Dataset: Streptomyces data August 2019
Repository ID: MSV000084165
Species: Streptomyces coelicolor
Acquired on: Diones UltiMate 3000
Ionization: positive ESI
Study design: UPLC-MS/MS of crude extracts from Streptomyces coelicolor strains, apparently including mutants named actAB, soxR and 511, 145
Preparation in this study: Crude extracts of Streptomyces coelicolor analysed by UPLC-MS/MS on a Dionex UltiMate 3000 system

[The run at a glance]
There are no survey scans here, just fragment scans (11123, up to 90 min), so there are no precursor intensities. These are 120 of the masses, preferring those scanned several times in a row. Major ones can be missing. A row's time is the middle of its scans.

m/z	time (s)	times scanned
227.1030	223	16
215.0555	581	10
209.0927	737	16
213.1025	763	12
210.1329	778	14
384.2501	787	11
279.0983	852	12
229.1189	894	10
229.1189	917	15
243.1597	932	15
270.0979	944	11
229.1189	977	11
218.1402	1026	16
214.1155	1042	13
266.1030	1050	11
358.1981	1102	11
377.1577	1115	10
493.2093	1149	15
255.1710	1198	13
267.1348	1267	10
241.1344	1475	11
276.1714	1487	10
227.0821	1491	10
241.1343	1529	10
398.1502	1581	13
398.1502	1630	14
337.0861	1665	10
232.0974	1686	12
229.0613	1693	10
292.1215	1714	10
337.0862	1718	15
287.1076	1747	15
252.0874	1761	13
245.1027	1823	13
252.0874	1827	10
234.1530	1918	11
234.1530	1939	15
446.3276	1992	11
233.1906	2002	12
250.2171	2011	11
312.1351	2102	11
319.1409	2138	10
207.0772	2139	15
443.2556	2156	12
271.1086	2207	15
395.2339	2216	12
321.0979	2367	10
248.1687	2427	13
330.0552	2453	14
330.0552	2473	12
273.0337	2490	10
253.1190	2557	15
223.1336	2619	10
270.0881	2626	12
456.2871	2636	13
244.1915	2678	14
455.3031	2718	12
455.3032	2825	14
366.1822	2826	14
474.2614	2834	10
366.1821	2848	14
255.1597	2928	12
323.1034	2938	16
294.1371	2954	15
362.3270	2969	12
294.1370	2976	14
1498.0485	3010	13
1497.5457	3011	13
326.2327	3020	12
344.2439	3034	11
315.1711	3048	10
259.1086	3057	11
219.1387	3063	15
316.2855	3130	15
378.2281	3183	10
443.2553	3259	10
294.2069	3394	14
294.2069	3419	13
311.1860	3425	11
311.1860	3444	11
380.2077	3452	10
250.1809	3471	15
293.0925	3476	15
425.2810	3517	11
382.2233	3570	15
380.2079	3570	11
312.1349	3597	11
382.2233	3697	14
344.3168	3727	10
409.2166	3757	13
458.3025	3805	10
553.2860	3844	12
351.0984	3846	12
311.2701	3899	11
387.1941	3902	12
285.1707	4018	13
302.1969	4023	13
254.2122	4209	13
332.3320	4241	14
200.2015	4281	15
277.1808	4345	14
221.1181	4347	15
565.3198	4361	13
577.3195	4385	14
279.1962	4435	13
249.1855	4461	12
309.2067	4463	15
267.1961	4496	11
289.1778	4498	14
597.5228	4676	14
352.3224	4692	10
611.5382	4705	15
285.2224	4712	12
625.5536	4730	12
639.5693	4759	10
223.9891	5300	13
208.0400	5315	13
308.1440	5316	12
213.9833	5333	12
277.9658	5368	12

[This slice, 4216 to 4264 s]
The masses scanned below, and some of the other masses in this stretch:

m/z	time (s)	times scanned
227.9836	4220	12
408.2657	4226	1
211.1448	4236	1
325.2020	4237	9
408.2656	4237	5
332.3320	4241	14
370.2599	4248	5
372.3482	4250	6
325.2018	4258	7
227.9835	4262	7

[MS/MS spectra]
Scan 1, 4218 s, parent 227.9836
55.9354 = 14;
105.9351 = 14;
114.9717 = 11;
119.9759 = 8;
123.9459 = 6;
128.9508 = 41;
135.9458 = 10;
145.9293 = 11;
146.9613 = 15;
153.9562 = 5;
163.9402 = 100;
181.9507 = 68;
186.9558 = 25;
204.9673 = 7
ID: Reads as inorganic or metal-containing ion.

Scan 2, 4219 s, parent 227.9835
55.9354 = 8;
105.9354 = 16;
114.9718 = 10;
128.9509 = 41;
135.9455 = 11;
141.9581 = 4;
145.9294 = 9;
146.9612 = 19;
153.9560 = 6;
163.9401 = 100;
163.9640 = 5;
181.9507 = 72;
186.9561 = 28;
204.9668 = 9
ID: Reads as inorganic or metal-containing ion.

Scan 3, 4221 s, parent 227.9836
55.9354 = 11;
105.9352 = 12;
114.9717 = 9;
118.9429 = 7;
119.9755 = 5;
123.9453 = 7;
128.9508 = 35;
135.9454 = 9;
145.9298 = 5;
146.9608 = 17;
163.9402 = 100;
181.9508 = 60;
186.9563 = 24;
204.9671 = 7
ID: Reads as inorganic or metal-containing ion.

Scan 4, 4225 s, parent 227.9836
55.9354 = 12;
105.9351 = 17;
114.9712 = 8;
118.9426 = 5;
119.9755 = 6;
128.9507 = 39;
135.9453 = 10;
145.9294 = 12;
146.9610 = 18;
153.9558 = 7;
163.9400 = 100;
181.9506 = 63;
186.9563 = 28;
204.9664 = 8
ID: Reads as inorganic or metal-containing ion.

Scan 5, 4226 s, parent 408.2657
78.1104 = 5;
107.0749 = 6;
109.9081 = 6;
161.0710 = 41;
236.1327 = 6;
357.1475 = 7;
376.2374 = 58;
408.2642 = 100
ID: Tentative composition C25H34N3O2+.

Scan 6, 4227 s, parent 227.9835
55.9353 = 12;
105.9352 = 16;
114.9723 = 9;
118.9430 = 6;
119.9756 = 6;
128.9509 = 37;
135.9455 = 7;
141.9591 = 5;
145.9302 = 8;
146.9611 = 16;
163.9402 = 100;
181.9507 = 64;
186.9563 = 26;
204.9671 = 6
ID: Reads as inorganic or metal-containing ion.

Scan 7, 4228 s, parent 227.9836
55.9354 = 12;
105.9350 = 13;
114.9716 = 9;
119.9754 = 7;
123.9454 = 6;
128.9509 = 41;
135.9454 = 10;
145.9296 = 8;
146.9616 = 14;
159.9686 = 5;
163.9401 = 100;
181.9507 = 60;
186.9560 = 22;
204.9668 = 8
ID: Reads as inorganic or metal-containing ion.

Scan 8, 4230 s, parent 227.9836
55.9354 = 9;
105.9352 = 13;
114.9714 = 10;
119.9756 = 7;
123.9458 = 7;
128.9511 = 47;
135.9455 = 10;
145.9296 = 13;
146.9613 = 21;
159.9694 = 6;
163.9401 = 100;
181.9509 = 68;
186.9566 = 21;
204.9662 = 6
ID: Reads as inorganic or metal-containing ion.

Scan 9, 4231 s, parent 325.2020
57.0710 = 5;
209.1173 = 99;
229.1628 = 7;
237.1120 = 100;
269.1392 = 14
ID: Likely formula C18H28O5 ([M+H]+, ion C18H29O5+). This scan alone may not settle the call.
Peak formulas, by exact mass: 269.1392 C14H21O5+; 237.1120 C13H17O4+; 209.1173 C12H17O3+

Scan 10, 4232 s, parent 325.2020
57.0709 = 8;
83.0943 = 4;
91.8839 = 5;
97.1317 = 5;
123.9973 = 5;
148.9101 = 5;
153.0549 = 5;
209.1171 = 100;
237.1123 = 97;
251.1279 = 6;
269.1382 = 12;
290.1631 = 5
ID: Likely formula C18H28O5 ([M+H]+, ion C18H29O5+).
Peak formulas, by exact mass: 269.1382 C14H21O5+; 251.1279 C14H19O4+; 237.1123 C13H17O4+; 209.1171 C12H17O3+; 153.0549 C8H9O3+; 57.0709 C4H9+

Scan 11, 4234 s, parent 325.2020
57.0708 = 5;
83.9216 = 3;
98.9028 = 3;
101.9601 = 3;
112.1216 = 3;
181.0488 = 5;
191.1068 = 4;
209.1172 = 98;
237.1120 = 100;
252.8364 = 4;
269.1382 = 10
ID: Likely formula C18H28O5 ([M+H]+, ion C18H29O5+).
Peak formulas, by exact mass: 269.1382 C14H21O5+; 237.1120 C13H17O4+; 209.1172 C12H17O3+; 181.0488 C9H9O4+; 57.0708 C4H9+

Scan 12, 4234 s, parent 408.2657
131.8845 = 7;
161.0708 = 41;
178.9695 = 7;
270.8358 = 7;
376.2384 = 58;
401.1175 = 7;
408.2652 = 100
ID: Tentative composition C25H34N3O2+.
Peak formulas, by exact mass: 408.2652 C25H34N3O2+ (precursor); 376.2384 C24H30N3O+; 161.0708 C9H9N2O+
Possible structures for C25H33N3O2 [M+H]+ (probability): CCC(O)CC1CCCCCCc2cc1c(C=C1N=C(c3ccc[nH]3)C=C1OC)[nH]2 (0.14); none of these (0.86)

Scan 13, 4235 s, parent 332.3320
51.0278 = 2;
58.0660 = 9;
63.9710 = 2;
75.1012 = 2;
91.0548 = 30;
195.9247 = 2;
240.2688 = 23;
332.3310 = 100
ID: [M]+ of C23H42N: Benzyl-dimethyl-tetradecylammonium, CCCCCCCCCCCCCC[N+](C)(C)Cc1ccccc1, or an isomer much like it. Likely class: Benzene and substituted derivatives.
Peak formulas, by exact mass: 332.3310 C23H42N+ (precursor); 240.2688 C16H34N+; 91.0548 C7H7+; 58.0660 C3H8N+

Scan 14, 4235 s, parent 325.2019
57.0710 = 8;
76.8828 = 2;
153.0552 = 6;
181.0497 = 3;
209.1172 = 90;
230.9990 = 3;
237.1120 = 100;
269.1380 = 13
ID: Likely formula C18H28O5 ([M+H]+, ion C18H29O5+).
Peak formulas, by exact mass: 269.1380 C14H21O5+; 237.1120 C13H17O4+; 209.1172 C12H17O3+; 153.0552 C8H9O3+

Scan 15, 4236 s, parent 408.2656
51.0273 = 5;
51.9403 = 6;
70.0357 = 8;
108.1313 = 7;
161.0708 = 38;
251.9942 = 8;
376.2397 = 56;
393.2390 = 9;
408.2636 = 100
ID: Tentative composition C25H34N3O2+. This scan alone may not settle the call.
Peak formulas, by exact mass: 408.2636 C25H34N3O2+ (precursor); 376.2397 C24H30N3O+; 161.0708 C9H9N2O+
Possible structures for C25H33N3O2 [M+H]+ (probability): CCC(O)CC1CCCCCCc2cc1c(C=C1N=C(c3ccc[nH]3)C=C1OC)[nH]2 (0.10); none of these (0.90)

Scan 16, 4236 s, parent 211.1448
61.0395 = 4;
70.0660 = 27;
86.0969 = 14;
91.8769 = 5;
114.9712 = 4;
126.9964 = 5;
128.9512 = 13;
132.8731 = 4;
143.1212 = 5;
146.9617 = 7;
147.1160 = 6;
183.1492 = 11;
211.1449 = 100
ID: Likely formula C11H18N2O2 ([M+H]+, ion C11H19N2O2+). Likely class: Carboxylic acids and derivatives.
Peak formulas, by exact mass: 211.1449 C11H19N2O2+ (precursor); 183.1492 C10H19N2O+; 86.0969 C5H12N+; 70.0660 C4H8N+
Possible structures for C11H18N2O2 [M+H]+ (probability): Cyclo(proline-leucine), CC(C)CC1NC(=O)C2CCCN2C1=O (0.39); CCCCC1NC(=O)C2CCCN2C1=O (0.06); none of these (0.55)

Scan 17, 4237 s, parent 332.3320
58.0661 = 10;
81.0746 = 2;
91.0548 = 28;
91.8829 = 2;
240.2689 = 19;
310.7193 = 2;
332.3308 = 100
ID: [M]+ of C23H42N: Benzyl-dimethyl-tetradecylammonium, CCCCCCCCCCCCCC[N+](C)(C)Cc1ccccc1, or an isomer much like it. Likely class: Benzene and substituted derivatives.
Peak formulas, by exact mass: 332.3308 C23H42N+ (precursor); 240.2689 C16H34N+; 91.0548 C7H7+; 58.0661 C3H8N+

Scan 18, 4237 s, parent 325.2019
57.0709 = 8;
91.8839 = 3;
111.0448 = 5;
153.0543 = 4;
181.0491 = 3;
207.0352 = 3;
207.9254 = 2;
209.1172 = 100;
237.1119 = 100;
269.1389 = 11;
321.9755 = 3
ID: Likely formula C18H28O5 ([M+H]+, ion C18H29O5+).
Peak formulas, by exact mass: 269.1389 C14H21O5+; 237.1119 C13H17O4+; 209.1172 C12H17O3+; 153.0543 C8H9O3+; 111.0448 C6H7O2+; 57.0709 C4H9+

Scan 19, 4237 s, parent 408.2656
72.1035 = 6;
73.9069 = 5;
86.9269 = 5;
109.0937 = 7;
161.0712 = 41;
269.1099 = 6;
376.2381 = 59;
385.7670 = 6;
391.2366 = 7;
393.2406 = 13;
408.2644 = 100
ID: Tentative composition C25H34N3O2+. This scan alone may not settle the call.
Peak formulas, by exact mass: 408.2644 C25H34N3O2+ (precursor); 393.2406 C24H31N3O2+•; 376.2381 C24H30N3O+; 161.0712 C9H9N2O+
Possible structures for C25H33N3O2 [M+H]+ (probability): CCC(O)CC1CCCCCCc2cc1c(C=C1N=C(c3ccc[nH]3)C=C1OC)[nH]2 (0.10); none of these (0.90)

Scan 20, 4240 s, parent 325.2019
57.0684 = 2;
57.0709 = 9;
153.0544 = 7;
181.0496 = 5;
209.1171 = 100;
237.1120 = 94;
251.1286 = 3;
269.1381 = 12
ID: Likely formula C18H28O5 ([M+H]+, ion C18H29O5+).
Peak formulas, by exact mass: 269.1381 C14H21O5+; 237.1120 C13H17O4+; 209.1171 C12H17O3+; 181.0496 C9H9O4+; 153.0544 C8H9O3+; 57.0709 C4H9+

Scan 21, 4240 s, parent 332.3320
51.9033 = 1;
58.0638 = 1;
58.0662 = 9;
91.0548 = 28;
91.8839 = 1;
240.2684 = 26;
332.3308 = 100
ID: [M]+ of C23H42N: Benzyl-dimethyl-tetradecylammonium, CCCCCCCCCCCCCC[N+](C)(C)Cc1ccccc1, or an isomer much like it. Likely class: Benzene and substituted derivatives.
Peak formulas, by exact mass: 332.3308 C23H42N+ (precursor); 240.2684 C16H34N+; 91.0548 C7H7+; 58.0662 C3H8N+

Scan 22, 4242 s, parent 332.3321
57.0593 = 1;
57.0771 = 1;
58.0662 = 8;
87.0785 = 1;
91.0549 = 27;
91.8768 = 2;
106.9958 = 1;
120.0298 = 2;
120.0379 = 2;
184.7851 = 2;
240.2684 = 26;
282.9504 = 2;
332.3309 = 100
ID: Tentatively Benzyl-dimethyl-tetradecylammonium, CCCCCCCCCCCCCC[N+](C)(C)Cc1ccccc1 or a related isomer (C23H42N, [M]+). Likely class: Benzene and substituted derivatives. This scan alone may not settle the call.
Peak formulas, by exact mass: 332.3309 C23H42N+ (precursor); 240.2684 C16H34N+; 91.0549 C7H7+

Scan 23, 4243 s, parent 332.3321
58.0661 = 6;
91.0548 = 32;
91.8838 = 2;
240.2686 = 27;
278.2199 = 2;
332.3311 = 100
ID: [M]+ of C23H42N: Benzyl-dimethyl-tetradecylammonium, CCCCCCCCCCCCCC[N+](C)(C)Cc1ccccc1, or an isomer much like it.
Peak formulas, by exact mass: 332.3311 C23H42N+ (precursor); 240.2686 C16H34N+; 91.0548 C7H7+; 58.0661 C3H8N+

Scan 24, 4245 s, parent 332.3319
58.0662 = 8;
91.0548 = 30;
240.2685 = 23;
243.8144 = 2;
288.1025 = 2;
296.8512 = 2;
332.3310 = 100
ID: [M]+ of C23H42N: Benzyl-dimethyl-tetradecylammonium, CCCCCCCCCCCCCC[N+](C)(C)Cc1ccccc1, or an isomer much like it. Likely class: Benzene and substituted derivatives.
Peak formulas, by exact mass: 332.3310 C23H42N+ (precursor); 240.2685 C16H34N+; 91.0548 C7H7+

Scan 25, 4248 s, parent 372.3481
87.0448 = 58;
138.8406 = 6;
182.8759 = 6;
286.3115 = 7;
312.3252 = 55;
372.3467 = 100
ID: Likely formula C22H45NO3 ([M+H]+, ion C22H46NO3+).

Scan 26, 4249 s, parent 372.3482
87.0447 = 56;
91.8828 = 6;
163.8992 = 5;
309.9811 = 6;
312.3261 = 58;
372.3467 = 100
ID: The ion is C22H46NO3+.
Peak formulas, by exact mass: 372.3467 C22H46NO3+ (precursor); 312.3261 C20H42NO+; 87.0447 C4H7O2+

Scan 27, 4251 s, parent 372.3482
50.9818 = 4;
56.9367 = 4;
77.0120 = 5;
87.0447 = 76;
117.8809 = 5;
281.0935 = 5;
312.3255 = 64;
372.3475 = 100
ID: The ion is C22H46NO3+.
Peak formulas, by exact mass: 372.3475 C22H46NO3+ (precursor); 312.3255 C20H42NO+; 87.0447 C4H7O2+

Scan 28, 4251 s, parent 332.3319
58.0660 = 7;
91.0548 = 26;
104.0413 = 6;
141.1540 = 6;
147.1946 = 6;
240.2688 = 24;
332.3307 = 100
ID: [M]+ of C23H42N: Benzyl-dimethyl-tetradecylammonium, CCCCCCCCCCCCCC[N+](C)(C)Cc1ccccc1, or an isomer much like it.
Peak formulas, by exact mass: 332.3307 C23H42N+ (precursor); 240.2688 C16H34N+; 91.0548 C7H7+; 58.0660 C3H8N+

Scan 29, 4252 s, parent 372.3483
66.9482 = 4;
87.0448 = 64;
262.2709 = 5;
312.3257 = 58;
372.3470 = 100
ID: The ion is C22H46NO3+.
Peak formulas, by exact mass: 372.3470 C22H46NO3+ (precursor); 312.3257 C20H42NO+; 87.0448 C4H7O2+

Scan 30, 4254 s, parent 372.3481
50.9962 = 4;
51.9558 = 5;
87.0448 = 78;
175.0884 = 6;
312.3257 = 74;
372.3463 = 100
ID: The ion is C22H46NO3+.
Peak formulas, by exact mass: 372.3463 C22H46NO3+ (precursor); 312.3257 C20H42NO+; 87.0448 C4H7O2+

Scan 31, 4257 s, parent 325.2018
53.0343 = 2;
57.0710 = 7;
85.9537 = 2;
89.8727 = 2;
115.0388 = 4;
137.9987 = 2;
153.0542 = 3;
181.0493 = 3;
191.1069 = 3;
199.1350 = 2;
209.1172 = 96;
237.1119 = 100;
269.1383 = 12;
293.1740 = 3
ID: Likely formula C18H28O5 ([M+H]+, ion C18H29O5+).
Peak formulas, by exact mass: 269.1383 C14H21O5+; 237.1119 C13H17O4+; 209.1172 C12H17O3+; 115.0388 C5H7O3+

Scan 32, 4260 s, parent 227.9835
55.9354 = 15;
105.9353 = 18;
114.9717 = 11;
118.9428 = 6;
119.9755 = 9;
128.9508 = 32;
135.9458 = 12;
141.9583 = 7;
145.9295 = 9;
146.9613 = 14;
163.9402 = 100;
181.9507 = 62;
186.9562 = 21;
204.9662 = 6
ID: Reads as inorganic or metal-containing ion.

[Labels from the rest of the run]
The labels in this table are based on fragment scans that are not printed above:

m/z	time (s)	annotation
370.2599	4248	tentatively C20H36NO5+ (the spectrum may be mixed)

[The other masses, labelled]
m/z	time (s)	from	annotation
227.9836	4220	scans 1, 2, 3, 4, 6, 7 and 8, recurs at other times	probably an inorganic or metal-containing ion (perhaps background, or a peak's tail)
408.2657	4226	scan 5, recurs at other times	tentatively C25H34N3O2+ (perhaps background, or a peak's tail)
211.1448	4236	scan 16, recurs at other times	probably C11H18N2O2 [M+H]+ (perhaps background, or a peak's tail)
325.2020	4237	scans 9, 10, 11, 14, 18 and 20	probably C18H28O5 [M+H]+
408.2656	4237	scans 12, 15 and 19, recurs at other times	tentatively C25H34N3O2+ (perhaps background, or a peak's tail)
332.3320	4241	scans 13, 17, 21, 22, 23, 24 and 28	Benzyl-dimethyl-tetradecylammonium or an isomer, C23H42N [M]+, usually a lab contaminant
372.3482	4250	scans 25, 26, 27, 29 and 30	probably C22H45NO3 [M+H]+
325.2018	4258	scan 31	probably C18H28O5 [M+H]+
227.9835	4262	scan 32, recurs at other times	probably an inorganic or metal-containing ion (perhaps background, or a peak's tail)